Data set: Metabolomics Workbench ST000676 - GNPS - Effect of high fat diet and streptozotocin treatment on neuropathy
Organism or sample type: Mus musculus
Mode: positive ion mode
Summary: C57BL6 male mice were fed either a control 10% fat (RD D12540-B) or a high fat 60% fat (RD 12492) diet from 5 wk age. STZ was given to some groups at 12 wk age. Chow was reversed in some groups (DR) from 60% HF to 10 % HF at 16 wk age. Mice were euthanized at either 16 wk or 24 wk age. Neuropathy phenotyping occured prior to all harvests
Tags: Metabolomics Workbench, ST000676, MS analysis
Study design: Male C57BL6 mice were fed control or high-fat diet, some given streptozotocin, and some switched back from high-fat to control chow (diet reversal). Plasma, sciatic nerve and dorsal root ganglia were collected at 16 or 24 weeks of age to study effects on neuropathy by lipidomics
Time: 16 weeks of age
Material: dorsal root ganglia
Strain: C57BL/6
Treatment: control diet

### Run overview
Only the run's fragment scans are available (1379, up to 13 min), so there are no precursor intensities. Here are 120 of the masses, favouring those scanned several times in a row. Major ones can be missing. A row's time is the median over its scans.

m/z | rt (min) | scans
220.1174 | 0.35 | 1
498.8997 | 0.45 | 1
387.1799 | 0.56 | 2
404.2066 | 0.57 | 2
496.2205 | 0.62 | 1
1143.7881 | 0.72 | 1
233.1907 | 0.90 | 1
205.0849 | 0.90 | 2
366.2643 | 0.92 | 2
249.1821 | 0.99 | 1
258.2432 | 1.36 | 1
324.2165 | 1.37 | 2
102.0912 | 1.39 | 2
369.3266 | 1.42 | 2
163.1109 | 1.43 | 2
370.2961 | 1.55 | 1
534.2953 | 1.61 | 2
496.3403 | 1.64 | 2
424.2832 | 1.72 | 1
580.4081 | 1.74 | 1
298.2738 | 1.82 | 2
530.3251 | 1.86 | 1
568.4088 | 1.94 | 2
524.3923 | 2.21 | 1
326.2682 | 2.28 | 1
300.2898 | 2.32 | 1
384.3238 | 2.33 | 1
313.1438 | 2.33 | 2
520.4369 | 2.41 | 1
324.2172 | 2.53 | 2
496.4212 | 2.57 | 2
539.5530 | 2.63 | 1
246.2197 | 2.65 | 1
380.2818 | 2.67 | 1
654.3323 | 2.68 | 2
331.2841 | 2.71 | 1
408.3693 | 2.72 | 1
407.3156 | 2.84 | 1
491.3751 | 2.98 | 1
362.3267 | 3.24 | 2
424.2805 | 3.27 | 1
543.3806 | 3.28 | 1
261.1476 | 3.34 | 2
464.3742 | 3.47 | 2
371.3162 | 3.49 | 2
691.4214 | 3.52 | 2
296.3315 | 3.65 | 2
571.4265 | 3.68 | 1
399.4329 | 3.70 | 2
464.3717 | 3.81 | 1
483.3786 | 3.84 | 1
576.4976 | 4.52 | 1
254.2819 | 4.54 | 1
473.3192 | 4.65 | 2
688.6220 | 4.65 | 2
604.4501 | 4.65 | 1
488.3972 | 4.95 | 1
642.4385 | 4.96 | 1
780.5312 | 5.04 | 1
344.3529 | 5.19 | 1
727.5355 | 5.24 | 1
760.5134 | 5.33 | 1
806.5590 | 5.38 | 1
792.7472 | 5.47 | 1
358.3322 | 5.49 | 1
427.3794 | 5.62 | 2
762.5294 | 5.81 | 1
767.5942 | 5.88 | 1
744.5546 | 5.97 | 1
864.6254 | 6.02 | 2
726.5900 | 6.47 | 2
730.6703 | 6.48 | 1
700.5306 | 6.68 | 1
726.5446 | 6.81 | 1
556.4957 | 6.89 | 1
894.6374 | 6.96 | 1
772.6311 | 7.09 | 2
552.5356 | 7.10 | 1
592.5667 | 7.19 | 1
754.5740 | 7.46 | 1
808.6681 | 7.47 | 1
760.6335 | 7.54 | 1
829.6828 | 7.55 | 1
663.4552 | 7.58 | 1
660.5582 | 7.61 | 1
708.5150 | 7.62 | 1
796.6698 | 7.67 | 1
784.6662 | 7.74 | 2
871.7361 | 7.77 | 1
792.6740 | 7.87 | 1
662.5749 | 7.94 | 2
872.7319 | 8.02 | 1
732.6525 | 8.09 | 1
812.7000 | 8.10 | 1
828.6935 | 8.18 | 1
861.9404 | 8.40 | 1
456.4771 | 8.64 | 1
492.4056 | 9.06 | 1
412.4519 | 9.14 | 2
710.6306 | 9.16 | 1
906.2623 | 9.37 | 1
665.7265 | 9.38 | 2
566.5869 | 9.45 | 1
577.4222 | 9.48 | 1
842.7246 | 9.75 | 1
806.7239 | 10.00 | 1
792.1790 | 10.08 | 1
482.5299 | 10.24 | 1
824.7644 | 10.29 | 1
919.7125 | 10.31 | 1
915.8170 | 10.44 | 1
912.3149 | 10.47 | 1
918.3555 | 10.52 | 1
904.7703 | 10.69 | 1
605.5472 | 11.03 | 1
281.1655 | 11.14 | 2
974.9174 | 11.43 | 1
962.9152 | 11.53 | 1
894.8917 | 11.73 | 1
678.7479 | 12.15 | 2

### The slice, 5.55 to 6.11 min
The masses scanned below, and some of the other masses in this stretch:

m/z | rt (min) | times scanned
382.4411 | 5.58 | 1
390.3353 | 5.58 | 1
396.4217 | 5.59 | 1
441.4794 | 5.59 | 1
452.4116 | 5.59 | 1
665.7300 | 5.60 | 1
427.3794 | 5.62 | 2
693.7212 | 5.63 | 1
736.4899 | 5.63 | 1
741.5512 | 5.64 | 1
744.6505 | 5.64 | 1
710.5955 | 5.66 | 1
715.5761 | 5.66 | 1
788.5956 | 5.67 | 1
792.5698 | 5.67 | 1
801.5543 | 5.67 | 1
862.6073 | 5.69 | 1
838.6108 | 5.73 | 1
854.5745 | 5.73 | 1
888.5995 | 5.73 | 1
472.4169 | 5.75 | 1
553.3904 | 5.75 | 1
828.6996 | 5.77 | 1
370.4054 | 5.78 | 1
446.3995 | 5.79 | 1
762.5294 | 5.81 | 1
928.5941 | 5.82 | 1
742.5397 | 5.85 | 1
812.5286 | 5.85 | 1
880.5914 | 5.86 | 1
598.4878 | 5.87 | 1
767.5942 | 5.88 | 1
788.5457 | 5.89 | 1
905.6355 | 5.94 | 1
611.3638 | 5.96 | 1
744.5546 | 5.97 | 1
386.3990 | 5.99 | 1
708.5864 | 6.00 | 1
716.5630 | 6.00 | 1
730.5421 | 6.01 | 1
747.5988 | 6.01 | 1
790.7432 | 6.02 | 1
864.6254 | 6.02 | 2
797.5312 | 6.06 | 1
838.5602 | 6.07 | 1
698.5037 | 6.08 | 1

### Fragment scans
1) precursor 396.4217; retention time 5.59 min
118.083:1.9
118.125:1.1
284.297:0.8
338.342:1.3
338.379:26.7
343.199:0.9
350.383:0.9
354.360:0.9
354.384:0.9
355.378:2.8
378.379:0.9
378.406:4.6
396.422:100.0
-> Tentative formulas, best first: C26H54NO+ 0.62. If right, neutral C26H53NO, [M+H]+. Under C26H54NO+: peaks explained: 338.379 C23H48N+, 338.342 C22H44NO+.

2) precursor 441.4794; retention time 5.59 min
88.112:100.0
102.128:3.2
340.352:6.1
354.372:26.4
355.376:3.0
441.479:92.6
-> Tentative formulas, best first: C28H61N2O+ 0.52. If right, neutral C28H60N2O, [M+H]+. Under C28H61N2O+: assigned product ions: 354.372 C23H48NO+, 88.112 C5H14N+.

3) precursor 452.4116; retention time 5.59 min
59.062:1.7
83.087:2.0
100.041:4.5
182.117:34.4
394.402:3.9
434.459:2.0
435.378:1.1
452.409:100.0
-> Tentative formulas, best first: C28H54NO3+ 0.57. If right, neutral C28H53NO3, [M+H]+. Under C28H54NO3+: fragment formulas: 394.402 C26H52NO+, 182.117 C10H16NO2+.

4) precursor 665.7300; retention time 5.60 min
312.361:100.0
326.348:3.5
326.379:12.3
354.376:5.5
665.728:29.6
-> Tentative formulas, best first: C44H93N2O+ 0.33.

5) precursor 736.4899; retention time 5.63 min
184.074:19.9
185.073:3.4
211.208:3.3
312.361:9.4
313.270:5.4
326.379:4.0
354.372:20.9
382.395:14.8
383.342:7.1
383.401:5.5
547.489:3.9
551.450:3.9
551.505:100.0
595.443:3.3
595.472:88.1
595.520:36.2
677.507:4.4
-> Ion formula C41H71NO8P+; adduct and structure open. Class: Glycerophospholipids. A better scan would help confirm this.
Fragment ions:
- 184.074 C5H15NO4P+
- 312.361 C21H46N+
- 326.379 C22H48N+
- 354.372 C23H48NO+
- 595.472 C39H63O4+

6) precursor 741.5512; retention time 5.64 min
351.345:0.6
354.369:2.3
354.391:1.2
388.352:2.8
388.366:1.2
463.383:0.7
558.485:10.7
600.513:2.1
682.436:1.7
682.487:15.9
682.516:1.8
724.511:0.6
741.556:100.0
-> Probably SM 34:1;O3, C39H79N2O7P, as [M+Na]+. A better scan would help confirm this.
Fragment ions:
- 388.352 C24H47NNaO+
- 600.513 C35H71NO4P+
- 741.556 C39H79N2NaO7P+ (precursor)

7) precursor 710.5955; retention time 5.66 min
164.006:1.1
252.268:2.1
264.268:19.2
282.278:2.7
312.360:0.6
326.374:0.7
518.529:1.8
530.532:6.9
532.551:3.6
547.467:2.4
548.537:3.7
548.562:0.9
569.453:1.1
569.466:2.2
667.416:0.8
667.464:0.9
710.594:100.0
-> Ion C42H80NO7+, likely [M+H-H2O]+ of C42H81NO8; structure open. A better scan would help confirm this.
Fragment ions:
- 252.268 C17H34N+
- 264.268 C18H34N+
- 282.278 C18H36NO+
- 518.529 C35H68NO+
- 530.532 C36H68NO+
- 548.537 C36H70NO2+
- 710.594 C42H80NO7+ (precursor)

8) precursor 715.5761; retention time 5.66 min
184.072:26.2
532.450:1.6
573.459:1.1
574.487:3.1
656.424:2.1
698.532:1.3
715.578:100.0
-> Probably SM 35:2;O2, C40H79N2O6P, as [M+H]+.
Fragment ions:
- 184.072 C5H15NO4P+
- 532.450 C30H63NO4P+
- 715.578 C40H80N2O6P+ (precursor)

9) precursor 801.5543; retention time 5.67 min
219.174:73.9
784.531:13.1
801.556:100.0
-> Tentatively Irganox 3114, CC(C)(C)c1cc(Cn2c(=O)n(Cc3cc(C(C)(C)C)c(O)c(C(C)(C)C)c3)c(=O)n(Cc3cc(C(C)(C)C)c(O)c(C(C)(C)C)c3)c2=O)cc(C(C)(C)C)c1O (C48H69N3O6, [M+NH4]+). Class: Benzene and substituted derivatives.
Fragment ions:
- 219.174 C15H23O+
- 801.556 C48H73N4O6+ (precursor)
Possible structures for C48H69N3O6 [M+NH4]+ (probability):
- Irganox 3114, CC(C)(C)c1cc(Cn2c(=O)n(Cc3cc(C(C)(C)C)c(O)c(C(C)(C)C)c3)c(=O)n(Cc3cc(C(C)(C)C)c(O)c(C(C)(C)C)c3)c2=O)cc(C(C)(C)C)c1O, p=65%
- not listed, p=35%

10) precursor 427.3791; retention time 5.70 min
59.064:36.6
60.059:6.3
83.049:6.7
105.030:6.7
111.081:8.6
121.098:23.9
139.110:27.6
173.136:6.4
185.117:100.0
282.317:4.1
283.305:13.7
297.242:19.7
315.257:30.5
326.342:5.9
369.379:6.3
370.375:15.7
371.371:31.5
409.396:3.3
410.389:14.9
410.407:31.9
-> Low-mass fragments fit 111.081 C7H11O+, 83.049 C5H7O+.

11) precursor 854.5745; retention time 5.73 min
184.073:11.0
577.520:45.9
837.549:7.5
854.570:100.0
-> Tentative composition C43H85NO13P+.
Fragment ions:
- 184.073 C5H15NO4P+
- 837.549 C43H82O13P+ loss of NH3
- 854.570 C43H85NO13P+ (precursor)

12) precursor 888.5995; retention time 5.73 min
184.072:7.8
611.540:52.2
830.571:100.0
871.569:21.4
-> Tentative composition C47H87NO12P+. A better scan would help confirm this.

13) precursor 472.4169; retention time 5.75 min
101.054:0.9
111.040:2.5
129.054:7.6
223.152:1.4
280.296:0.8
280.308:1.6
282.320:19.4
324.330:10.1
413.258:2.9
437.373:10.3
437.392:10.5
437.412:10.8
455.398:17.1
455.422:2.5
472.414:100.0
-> Tentative composition C31H54NO2+. This ion alone may not settle the call.

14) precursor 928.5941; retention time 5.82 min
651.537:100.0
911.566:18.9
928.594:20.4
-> Ion formula C49H87NO13P+; adduct and structure open. Class: Glycerophospholipids.
Fragment ions:
- 911.566 C49H84O13P+ loss of NH3
- 928.594 C49H87NO13P+ (precursor)

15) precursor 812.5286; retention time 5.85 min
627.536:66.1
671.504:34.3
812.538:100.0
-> PE 42:10, C47H74NO8P, [M+H]+; phosphatidylethanolamine by its class-specific fragments.
Fragment ions:
- 671.504 C45H67O4+

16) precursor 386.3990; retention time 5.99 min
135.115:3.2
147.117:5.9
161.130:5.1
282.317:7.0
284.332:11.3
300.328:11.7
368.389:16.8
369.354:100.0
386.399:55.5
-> Neutral losses: H2O to 368.389. Low-mass fragments fit 147.117 C11H15+.

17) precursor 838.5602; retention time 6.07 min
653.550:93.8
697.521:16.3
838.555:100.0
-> Lipid: PS 40:5 (C46H80NO10P, [M+H]+). Sum composition; the individual chains are not resolved.

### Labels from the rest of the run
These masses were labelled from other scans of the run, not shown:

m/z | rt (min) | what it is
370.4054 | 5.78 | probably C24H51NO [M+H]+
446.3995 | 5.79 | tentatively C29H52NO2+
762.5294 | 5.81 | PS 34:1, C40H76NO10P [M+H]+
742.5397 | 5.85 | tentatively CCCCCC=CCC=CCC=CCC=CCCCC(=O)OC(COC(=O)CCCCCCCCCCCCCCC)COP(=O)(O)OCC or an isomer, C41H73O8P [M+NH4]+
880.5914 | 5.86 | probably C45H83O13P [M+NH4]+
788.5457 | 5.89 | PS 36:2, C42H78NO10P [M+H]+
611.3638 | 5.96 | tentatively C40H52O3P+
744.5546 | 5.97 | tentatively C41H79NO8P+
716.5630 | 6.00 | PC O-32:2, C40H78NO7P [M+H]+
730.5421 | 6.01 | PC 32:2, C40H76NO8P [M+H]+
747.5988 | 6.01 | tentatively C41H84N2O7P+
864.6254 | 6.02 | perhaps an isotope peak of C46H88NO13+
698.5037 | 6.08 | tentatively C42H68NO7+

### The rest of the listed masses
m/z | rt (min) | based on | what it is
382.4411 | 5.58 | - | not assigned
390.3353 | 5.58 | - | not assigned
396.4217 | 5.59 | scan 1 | not assigned
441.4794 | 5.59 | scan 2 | not assigned
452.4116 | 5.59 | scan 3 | not assigned
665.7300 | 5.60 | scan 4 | not assigned
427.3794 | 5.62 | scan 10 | not assigned
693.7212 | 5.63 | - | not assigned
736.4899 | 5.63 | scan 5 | probably C41H71NO8P+
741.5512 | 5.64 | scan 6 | likely SM 34:1;O3, C39H79N2O7P [M+Na]+
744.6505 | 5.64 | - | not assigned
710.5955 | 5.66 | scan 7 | probably C42H81NO8 [M+H-H2O]+
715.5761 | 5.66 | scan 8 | likely SM 35:2;O2, C40H79N2O6P [M+H]+
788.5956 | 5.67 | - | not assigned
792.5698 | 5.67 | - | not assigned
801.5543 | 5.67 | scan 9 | tentatively Irganox 3114, C48H69N3O6 [M+NH4]+, usually a lab contaminant
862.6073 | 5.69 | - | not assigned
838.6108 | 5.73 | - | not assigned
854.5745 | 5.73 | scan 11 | tentatively C43H85NO13P+
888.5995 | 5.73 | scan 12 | tentatively C47H87NO12P+
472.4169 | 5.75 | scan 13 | tentatively C31H54NO2+
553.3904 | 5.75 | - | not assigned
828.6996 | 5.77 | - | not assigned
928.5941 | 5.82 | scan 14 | C49H87NO13P+
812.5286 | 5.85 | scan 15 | PE 42:10, C47H74NO8P [M+H]+
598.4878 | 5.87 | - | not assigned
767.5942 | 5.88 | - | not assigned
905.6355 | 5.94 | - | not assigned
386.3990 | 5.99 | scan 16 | not assigned
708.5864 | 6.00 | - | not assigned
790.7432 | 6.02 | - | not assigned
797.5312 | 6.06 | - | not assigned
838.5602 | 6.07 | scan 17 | PS 40:5, C46H80NO10P [M+H]+